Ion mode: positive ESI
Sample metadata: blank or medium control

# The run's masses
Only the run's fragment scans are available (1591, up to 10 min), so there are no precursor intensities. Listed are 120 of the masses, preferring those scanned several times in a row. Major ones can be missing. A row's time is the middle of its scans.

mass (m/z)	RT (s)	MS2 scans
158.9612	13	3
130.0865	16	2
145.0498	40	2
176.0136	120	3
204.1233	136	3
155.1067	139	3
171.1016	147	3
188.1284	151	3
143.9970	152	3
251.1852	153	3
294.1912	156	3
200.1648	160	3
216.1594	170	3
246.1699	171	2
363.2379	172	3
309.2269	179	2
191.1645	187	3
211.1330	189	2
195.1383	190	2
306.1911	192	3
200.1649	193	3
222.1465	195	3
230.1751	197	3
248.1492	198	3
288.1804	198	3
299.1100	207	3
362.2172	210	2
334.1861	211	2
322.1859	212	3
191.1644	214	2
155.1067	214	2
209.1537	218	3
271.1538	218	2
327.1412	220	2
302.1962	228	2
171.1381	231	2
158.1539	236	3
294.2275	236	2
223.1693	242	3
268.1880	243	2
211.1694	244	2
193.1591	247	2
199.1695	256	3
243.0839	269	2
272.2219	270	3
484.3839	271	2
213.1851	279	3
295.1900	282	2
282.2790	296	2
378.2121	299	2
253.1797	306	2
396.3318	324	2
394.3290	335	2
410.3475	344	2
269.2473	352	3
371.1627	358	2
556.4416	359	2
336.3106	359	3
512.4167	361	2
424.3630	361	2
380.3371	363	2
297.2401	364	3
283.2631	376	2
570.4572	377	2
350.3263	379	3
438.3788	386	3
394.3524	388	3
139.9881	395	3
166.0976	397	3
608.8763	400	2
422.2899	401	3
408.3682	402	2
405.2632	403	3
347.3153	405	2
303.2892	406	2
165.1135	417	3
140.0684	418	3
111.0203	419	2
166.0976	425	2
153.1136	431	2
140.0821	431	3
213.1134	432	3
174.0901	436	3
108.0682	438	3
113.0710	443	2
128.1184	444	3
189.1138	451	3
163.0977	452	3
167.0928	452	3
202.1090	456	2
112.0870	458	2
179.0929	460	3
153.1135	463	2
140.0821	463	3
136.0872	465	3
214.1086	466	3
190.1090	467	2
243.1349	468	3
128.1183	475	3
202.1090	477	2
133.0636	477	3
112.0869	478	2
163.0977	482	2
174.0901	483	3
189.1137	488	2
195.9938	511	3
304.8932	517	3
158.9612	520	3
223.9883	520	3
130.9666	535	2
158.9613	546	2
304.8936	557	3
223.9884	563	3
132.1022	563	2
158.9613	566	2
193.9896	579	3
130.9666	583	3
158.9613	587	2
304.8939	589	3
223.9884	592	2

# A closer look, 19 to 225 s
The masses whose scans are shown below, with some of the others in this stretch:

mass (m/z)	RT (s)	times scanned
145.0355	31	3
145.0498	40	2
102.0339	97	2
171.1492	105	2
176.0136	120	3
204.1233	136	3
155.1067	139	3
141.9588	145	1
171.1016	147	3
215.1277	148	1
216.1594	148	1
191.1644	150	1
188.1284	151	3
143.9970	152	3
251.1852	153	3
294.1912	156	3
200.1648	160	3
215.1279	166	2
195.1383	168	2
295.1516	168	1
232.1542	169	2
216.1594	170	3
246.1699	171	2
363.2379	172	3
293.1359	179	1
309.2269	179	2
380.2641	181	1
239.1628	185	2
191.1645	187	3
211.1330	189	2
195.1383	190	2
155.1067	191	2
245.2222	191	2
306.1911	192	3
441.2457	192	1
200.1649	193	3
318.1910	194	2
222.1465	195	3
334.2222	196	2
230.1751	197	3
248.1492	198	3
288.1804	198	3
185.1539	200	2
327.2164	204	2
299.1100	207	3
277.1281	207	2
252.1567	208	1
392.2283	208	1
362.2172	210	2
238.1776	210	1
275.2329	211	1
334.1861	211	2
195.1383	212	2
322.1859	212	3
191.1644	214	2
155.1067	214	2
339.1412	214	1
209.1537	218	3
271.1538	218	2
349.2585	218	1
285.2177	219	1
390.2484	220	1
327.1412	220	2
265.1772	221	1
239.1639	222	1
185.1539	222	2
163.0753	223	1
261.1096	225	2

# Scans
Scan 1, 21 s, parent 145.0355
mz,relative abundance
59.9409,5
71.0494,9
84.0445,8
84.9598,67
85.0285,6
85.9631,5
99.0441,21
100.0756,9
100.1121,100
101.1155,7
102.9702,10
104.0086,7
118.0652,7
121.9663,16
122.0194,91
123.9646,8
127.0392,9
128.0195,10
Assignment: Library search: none. No formula scored well. Low-mass fragments fit 99.0441 C5H7O2+, 85.0285 C4H5O2+, 84.0445 C4H6NO+, 71.0494 C4H7O+.

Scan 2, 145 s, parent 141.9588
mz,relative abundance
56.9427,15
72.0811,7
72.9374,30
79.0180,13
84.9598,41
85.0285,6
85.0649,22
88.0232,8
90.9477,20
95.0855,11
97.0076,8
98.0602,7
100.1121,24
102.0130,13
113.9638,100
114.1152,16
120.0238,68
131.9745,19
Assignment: Reads as inorganic or metal-containing ion. Estimated probability 0.80.

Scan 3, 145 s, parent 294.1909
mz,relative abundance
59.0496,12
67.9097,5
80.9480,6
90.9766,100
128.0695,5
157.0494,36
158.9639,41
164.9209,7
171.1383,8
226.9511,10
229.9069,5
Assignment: Ion formula probably C13H28NO6+. Much of the strong signal is not assigned to this ion.

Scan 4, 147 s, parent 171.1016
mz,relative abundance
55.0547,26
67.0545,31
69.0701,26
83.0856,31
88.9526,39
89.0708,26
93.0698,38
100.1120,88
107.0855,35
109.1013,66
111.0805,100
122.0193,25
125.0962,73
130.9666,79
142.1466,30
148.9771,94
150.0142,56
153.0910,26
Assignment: Likely formula C9H14O3 ([M+H]+, ion C9H15O3+). Much of the strong signal is not assigned to this ion.

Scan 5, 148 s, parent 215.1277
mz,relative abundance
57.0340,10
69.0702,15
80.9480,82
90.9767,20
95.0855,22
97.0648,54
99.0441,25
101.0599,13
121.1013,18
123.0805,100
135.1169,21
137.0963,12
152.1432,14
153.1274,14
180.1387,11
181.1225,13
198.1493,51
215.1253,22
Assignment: Ion formula probably C11H19O4+. Estimated probability 0.61.
Peak assignments:
  153.1274 = C10H17O+ (loss of CH2O3)
  137.0963 = C9H13O+ (loss of C2H6O3)
  135.1169 = C10H15+ (loss of CH4O4)
  123.0805 = C8H11O+ (loss of C3H8O3)
  121.1013 = C9H13+ (loss of C2H6O4)
  101.0599 = C5H9O2+
  99.0441 = C5H7O2+
  97.0648 = C6H9O+
  95.0855 = C7H11+
  69.0702 = C5H9+
  57.0340 = C3H5O+

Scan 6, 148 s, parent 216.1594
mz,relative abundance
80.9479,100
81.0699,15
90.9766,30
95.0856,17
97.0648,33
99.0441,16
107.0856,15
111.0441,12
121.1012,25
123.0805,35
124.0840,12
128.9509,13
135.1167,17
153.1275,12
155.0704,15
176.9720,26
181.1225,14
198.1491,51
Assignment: Ion formula probably C11H22NO3+. Estimated probability 0.81.
Peak assignments:
  198.1491 = C11H20NO2+ (loss of H2O)
  181.1225 = C11H17O2+ (loss of H2O + NH3)
  153.1275 = C10H17O+ (loss of CH5NO2)
  135.1167 = C10H15+
  123.0805 = C8H11O+
  121.1012 = C9H13+
  111.0441 = C6H7O2+
  107.0856 = C8H11+
  99.0441 = C5H7O2+
  97.0648 = C6H9O+
  95.0856 = C7H11+
  81.0699 = C6H9+

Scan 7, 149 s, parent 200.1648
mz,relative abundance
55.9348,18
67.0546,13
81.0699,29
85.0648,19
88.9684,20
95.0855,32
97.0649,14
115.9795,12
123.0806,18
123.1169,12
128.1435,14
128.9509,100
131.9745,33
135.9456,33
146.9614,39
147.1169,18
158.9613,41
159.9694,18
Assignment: Ion formula probably C11H22NO2+. Much of the strong signal is not assigned to this ion.

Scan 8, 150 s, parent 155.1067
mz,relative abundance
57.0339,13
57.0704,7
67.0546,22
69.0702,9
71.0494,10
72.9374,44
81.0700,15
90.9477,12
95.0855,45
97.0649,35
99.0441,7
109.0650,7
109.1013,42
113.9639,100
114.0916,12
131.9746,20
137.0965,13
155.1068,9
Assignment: Likely formula C9H14O2 ([M+H]+, ion C9H15O2+). Estimated probability 0.92.
Peak assignments:
  155.1068 = C9H15O2+ precursor
  137.0965 = C9H13O+ (loss of H2O)
  109.1013 = C8H13+ (loss of CH2O2)
  109.0650 = C7H9O+ (loss of C2H6O)
  99.0441 = C5H7O2+ (loss of C4H8)
  97.0649 = C6H9O+ (loss of C3H6O)
  95.0855 = C7H11+ (loss of C2H4O2)
  81.0700 = C6H9+ (loss of C3H6O2)
  71.0494 = C4H7O+ (loss of C5H8O)
  69.0702 = C5H9+ (loss of C4H6O2)
  67.0546 = C5H7+ (loss of C4H8O2)
  57.0704 = C4H9+ (loss of C5H6O2)
  57.0339 = C3H5O+ (loss of C6H10O)

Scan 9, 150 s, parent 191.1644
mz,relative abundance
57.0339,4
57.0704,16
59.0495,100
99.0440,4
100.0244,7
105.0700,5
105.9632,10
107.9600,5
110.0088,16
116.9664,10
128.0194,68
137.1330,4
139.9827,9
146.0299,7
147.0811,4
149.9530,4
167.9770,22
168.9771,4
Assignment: Likely formula C10H22O3 ([M+H]+, ion C10H23O3+). Much of the strong signal is not assigned to this ion.

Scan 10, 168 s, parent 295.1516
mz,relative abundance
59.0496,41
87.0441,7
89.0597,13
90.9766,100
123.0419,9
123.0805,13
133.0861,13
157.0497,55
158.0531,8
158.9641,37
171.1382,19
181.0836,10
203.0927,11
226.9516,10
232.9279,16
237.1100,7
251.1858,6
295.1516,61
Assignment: Ion formula probably C14H24NaO5+. This ion alone may not settle the call.

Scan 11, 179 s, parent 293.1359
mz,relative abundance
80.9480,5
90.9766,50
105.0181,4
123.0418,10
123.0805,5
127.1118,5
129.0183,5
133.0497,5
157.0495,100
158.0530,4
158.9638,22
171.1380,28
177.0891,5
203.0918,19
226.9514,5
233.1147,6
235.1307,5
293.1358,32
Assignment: Composition C14H22NaO5+; not identified further. This ion alone may not settle the call. Estimated probability 0.91.
Peak assignments:
  293.1358 = C14H22NaO5+ precursor
  235.1307 = C12H20NaO3+ (loss of C2H2O2)
  233.1147 = C12H18NaO3+ (loss of C2H4O2)
  203.0918 = C9H15O5+ (loss of C5H7Na)
  177.0891 = C9H14NaO2+
  171.1380 = C10H19O2+
  157.0495 = C7H9O4+
  133.0497 = C5H9O4+
  129.0183 = C5H5O4+
  127.1118 = C8H15O+
  123.0805 = C8H11O+
  123.0418 = C5H8NaO2+
  105.0181 = C3H5O4+

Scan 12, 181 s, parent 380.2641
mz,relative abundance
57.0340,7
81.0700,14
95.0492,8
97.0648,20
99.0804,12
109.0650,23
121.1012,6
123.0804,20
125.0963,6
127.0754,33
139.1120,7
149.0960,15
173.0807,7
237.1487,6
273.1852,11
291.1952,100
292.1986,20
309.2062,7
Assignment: Likely formula C18H34O7 ([M+NH4]+, ion C18H38NO7+). Estimated probability 0.91.
Peak assignments:
  309.2062 = C18H29O4+
  291.1952 = C18H27O3+
  173.0807 = C8H13O4+
  149.0960 = C10H13O+
  139.1120 = C9H15O+
  127.0754 = C7H11O2+
  125.0963 = C8H13O+
  123.0804 = C8H11O+
  121.1012 = C9H13+
  109.0650 = C7H9O+
  99.0804 = C6H11O+
  97.0648 = C6H9O+
  95.0492 = C6H7O+
  81.0700 = C6H9+
  57.0340 = C3H5O+

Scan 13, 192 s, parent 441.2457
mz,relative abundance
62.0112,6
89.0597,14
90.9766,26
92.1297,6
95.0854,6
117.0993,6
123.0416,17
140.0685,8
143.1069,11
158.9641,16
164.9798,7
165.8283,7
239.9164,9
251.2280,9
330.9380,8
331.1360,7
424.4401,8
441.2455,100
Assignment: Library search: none. No formula scored well. Low-mass fragments fit 143.1069 C8H15O2+, 95.0854 C7H11+, 89.0597 C4H9O2+. Often a marker: 89.0597 (polyethylene glycol unit); isomers are possible.

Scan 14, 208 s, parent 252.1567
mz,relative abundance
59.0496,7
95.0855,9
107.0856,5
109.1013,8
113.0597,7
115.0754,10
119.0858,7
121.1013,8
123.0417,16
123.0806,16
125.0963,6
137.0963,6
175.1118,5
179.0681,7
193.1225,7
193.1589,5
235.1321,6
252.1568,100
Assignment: Likely formula C12H23NO3 ([M+Na]+, ion C12H23NNaO3+). Estimated probability 0.90. Class: Fatty Acyls. This ion alone may not settle the call.
Peak assignments:
  252.1568 = C12H23NNaO3+ precursor
  193.1225 = C12H17O2+
  179.0681 = C8H12NaO3+ (loss of C4H11N)
  175.1118 = C12H15O+
  137.0963 = C9H13O+
  125.0963 = C8H13O+
  123.0806 = C8H11O+
  123.0417 = C5H8NaO2+
  121.1013 = C9H13+
  119.0858 = C9H11+
  115.0754 = C6H11O2+
  113.0597 = C6H9O2+
  109.1013 = C8H13+
  107.0856 = C8H11+
  95.0855 = C7H11+
  59.0496 = C3H7O+

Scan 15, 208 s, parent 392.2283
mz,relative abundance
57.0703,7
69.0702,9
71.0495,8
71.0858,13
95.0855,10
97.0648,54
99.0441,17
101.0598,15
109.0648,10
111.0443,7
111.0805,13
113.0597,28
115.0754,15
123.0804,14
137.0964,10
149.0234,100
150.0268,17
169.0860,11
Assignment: Likely formula C18H30O8 ([M+NH4]+, ion C18H34NO8+). Estimated probability 0.97.
Peak assignments:
  169.0860 = C9H13O3+
  149.0234 = C8H5O3+
  137.0964 = C9H13O+
  123.0804 = C8H11O+
  115.0754 = C6H11O2+
  113.0597 = C6H9O2+
  111.0805 = C7H11O+
  111.0443 = C6H7O2+
  109.0648 = C7H9O+
  101.0598 = C5H9O2+
  99.0441 = C5H7O2+
  97.0648 = C6H9O+
  95.0855 = C7H11+
  71.0858 = C5H11+
  71.0495 = C4H7O+
  69.0702 = C5H9+
  57.0703 = C4H9+

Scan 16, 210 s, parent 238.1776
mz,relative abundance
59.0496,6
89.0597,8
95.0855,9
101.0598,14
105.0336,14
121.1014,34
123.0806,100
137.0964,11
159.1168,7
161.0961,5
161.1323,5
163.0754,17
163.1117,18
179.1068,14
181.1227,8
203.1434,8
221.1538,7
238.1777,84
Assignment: Composition C12H25NNaO2+; not identified further. This ion alone may not settle the call. Estimated probability 0.98.
Peak assignments:
  238.1777 = C12H25NNaO2+ precursor
  161.1323 = C12H17+
  137.0964 = C9H13O+
  123.0806 = C8H11O+
  121.1014 = C9H13+
  101.0598 = C5H9O2+
  95.0855 = C7H11+
  59.0496 = C3H7O+

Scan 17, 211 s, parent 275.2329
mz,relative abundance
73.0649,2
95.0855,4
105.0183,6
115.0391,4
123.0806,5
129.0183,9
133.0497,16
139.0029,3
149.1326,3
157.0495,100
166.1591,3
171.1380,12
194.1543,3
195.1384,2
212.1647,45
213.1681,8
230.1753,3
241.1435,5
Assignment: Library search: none. No formula scored well. Low-mass fragments fit 171.1380 C10H19O2+.

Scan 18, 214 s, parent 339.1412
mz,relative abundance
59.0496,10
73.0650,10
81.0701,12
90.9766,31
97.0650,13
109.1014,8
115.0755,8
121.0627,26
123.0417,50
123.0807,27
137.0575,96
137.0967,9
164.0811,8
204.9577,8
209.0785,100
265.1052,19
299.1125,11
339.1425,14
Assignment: Likely formula C15H24O7 ([M+Na]+, ion C15H24NaO7+). Estimated probability 0.77.
Peak assignments:
  339.1425 = C15H24NaO7+ precursor
  265.1052 = C12H18NaO5+ (loss of C3H6O2)
  209.0785 = C9H14NaO4+
  137.0967 = C9H13O+
  137.0575 = C6H10NaO2+
  123.0807 = C8H11O+
  123.0417 = C5H8NaO2+
  121.0627 = C6H10NaO+
  115.0755 = C6H11O2+
  109.1014 = C8H13+
  97.0650 = C6H9O+
  81.0701 = C6H9+
  73.0650 = C4H9O+
  59.0496 = C3H7O+

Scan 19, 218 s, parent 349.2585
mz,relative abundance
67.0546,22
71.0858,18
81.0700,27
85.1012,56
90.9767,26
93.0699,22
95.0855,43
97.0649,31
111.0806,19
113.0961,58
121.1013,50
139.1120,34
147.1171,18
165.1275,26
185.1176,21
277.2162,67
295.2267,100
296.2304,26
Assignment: Likely formula C18H36O6 ([M+H]+, ion C18H37O6+). Estimated probability 0.95.
Structure candidates for C18H36O6 [M+H]+, most likely first:
  34% 9,10,12,13-Tetrahydroxyoctadecanoic acid, CCCCCC(O)C(O)CC(O)C(O)CCCCCCCC(=O)O
  6% Tetrasclerol E, CCCC(O)C(O)CCC(O)C(O)CCCCCCCCC(=O)O
  60% not listed
Peak assignments:
  295.2267 = C18H31O3+ (loss of 3 H2O)
  277.2162 = C18H29O2+
  185.1176 = C10H17O3+
  165.1275 = C11H17O+
  147.1171 = C11H15+
  139.1120 = C9H15O+
  121.1013 = C9H13+
  113.0961 = C7H13O+
  111.0806 = C7H11O+
  97.0649 = C6H9O+
  95.0855 = C7H11+
  93.0699 = C7H9+
  85.1012 = C6H13+
  81.0700 = C6H9+
  71.0858 = C5H11+
  67.0546 = C5H7+

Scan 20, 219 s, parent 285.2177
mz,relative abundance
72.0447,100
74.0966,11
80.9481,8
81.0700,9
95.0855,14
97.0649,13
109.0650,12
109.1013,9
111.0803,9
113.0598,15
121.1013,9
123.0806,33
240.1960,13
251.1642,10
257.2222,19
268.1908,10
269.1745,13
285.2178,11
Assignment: Ion formula probably C15H29N2O3+. Estimated probability 0.69.
Peak assignments:
  285.2178 = C15H29N2O3+ precursor
  268.1908 = C15H26NO3+ (loss of NH3)
  257.2222 = C14H29N2O2+ (loss of CO)
  240.1960 = C14H26NO2+ (loss of CH3NO)
  123.0806 = C8H11O+
  121.1013 = C9H13+
  113.0598 = C6H9O2+
  111.0803 = C7H11O+
  109.1013 = C8H13+
  109.0650 = C7H9O+
  97.0649 = C6H9O+
  95.0855 = C7H11+
  81.0700 = C6H9+
  74.0966 = C4H12N+
  72.0447 = C3H6NO+

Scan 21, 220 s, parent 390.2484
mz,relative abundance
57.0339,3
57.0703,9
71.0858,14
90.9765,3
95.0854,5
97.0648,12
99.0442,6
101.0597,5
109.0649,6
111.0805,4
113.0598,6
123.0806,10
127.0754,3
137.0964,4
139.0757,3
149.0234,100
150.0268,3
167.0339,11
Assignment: Ion formula probably C19H36NO7+. This spectrum alone may not be enough to confirm it. Estimated probability 0.59.
Peak assignments:
  167.0339 = C8H7O4+
  149.0234 = C8H5O3+
  123.0806 = C8H11O+
  113.0598 = C6H9O2+
  109.0649 = C7H9O+
  101.0597 = C5H9O2+
  99.0442 = C5H7O2+
  97.0648 = C6H9O+
  95.0854 = C7H11+
  71.0858 = C5H11+
  57.0703 = C4H9+

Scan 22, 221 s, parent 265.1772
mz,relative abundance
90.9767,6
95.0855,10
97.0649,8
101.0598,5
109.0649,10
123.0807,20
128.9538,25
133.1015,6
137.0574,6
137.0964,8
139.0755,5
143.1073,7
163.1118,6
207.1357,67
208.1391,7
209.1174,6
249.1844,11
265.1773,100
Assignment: Ion formula probably C14H26NaO3+. This spectrum alone may not be enough to confirm it. Estimated probability 0.59.
Peak assignments:
  265.1773 = C14H26NaO3+ precursor
  207.1357 = C11H20NaO2+ (loss of C3H6O)
  163.1118 = C11H15O+
  143.1073 = C8H15O2+
  139.0755 = C8H11O2+
  137.0964 = C9H13O+
  137.0574 = C6H10NaO2+
  133.1015 = C10H13+
  123.0807 = C8H11O+
  109.0649 = C7H9O+
  101.0598 = C5H9O2+
  97.0649 = C6H9O+
  95.0855 = C7H11+

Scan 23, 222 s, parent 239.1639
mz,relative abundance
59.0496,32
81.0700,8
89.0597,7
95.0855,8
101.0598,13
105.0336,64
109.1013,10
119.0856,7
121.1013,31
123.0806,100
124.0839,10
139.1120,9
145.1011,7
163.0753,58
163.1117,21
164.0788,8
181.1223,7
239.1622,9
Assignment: Ion formula probably C14H23O3+. Estimated probability 0.59.
Peak assignments:
  239.1622 = C14H23O3+ precursor
  181.1223 = C11H17O2+ (loss of C3H6O)
  163.1117 = C11H15O+ (loss of C3H8O2)
  145.1011 = C11H13+
  139.1120 = C9H15O+
  123.0806 = C8H11O+
  121.1013 = C9H13+
  119.0856 = C9H11+
  109.1013 = C8H13+
  105.0336 = C7H5O+
  101.0598 = C5H9O2+
  95.0855 = C7H11+
  81.0700 = C6H9+
  59.0496 = C3H7O+

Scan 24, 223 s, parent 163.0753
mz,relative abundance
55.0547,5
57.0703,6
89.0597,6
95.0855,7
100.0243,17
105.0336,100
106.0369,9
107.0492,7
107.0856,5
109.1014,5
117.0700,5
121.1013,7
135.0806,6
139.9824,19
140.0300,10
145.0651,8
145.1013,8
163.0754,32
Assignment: Likely formula C10H10O2 ([M+H]+, ion C10H11O2+). Estimated probability 0.92.
Structure candidates for C10H10O2 [M+H]+, most likely first:
  17% Benzoylacetone, CC(=O)CC(=O)c1ccccc1
  17% Allyl benzoate, C=CCOC(=O)c1ccccc1
  9% cyclopropyl benzoate, O=C(OC1CC1)c1ccccc1
  57% not listed
Peak assignments:
  163.0754 = C10H11O2+ precursor
  145.0651 = C10H9O+ (loss of H2O)
  135.0806 = C9H11O+ (loss of CO)
  117.0700 = C9H9+ (loss of CH2O2)
  107.0856 = C8H11+ (loss of C2O2)
  107.0492 = C7H7O+ (loss of C3H4O)
  105.0336 = C7H5O+ (loss of C3H6O)
  55.0547 = C4H7+

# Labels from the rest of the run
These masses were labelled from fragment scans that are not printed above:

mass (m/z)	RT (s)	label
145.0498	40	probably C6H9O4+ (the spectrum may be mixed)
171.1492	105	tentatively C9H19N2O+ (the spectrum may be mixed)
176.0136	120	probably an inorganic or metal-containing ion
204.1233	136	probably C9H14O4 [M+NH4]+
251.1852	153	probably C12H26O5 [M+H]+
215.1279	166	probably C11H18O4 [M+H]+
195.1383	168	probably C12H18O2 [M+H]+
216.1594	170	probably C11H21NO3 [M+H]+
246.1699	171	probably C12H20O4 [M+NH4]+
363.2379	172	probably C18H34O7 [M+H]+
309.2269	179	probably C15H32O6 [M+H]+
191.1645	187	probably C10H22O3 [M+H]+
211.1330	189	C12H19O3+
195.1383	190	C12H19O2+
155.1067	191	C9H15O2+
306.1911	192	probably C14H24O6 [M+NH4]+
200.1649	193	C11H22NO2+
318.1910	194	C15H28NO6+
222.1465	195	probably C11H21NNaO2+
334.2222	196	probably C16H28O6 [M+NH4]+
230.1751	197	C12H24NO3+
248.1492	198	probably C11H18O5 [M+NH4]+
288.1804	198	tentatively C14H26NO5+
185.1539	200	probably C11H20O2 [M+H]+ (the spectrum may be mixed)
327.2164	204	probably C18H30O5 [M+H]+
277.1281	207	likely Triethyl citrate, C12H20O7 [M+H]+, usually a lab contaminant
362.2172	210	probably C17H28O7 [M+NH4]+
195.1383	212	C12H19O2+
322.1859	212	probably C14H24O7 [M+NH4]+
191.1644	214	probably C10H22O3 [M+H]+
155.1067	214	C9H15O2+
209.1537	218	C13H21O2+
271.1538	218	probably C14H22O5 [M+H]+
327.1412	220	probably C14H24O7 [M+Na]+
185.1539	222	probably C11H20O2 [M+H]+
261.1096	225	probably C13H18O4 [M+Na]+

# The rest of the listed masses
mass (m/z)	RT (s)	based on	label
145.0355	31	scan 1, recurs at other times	not assigned (perhaps background, or a peak's tail)
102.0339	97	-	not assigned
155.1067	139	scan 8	probably C9H14O2 [M+H]+
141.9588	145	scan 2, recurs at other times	probably an inorganic or metal-containing ion (perhaps background, or a peak's tail)
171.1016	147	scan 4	probably C9H14O3 [M+H]+ (the spectrum may be mixed)
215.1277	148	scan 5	tentatively C11H19O4+
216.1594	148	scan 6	tentatively C11H22NO3+
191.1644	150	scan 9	probably C10H22O3 [M+H]+ (the spectrum may be mixed)
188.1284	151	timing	probably [M+NH4]+ of the molecule that gives 171.1016 (C9H14O3)
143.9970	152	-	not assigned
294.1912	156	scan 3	tentatively C13H28NO6+ (the spectrum may be mixed)
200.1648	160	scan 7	tentatively C11H22NO2+ (the spectrum may be mixed)
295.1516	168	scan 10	tentatively C14H24NaO5+
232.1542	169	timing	probably [M+NH4]+ of the molecule that gives 215.1279 (C11H18O4)
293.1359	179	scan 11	probably C14H22NaO5+
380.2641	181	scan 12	probably C18H34O7 [M+NH4]+
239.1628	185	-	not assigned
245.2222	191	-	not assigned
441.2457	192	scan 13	not assigned
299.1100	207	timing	probably [M+Na]+ of the molecule that gives 277.1281 (likely Triethyl citrate), usually a lab contaminant
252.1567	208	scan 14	probably C12H23NO3 [M+Na]+
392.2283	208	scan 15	probably C18H30O8 [M+NH4]+
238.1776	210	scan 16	probably C12H25NNaO2+
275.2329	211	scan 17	not assigned
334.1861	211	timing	probably [M+NH4]+ of the molecule that gives 339.1412 (C15H24O7)
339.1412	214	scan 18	probably C15H24O7 [M+Na]+
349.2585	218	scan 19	probably C18H36O6 [M+H]+
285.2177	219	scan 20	tentatively C15H29N2O3+
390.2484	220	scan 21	tentatively C19H36NO7+
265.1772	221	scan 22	tentatively C14H26NaO3+
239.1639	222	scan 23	tentatively C14H23O3+
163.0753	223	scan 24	probably C10H10O2 [M+H]+

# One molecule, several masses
- At 147 s, 2 masses probably come from one molecule, C9H14O3: 171.1016 [M+H]+ and 188.1284 [M+NH4]+.
- At 166 s, 2 masses probably come from one molecule, C11H18O4: 215.1279 [M+H]+ and 232.1542 [M+NH4]+.
- At 207 s, 2 masses probably come from one molecule, likely Triethyl citrate (C12H20O7), usually a lab contaminant: 277.1281 [M+H]+ and 299.1100 [M+Na]+.
- At 214 s, 2 masses probably come from one molecule, C15H24O7: 339.1412 [M+Na]+ and 334.1861 [M+NH4]+.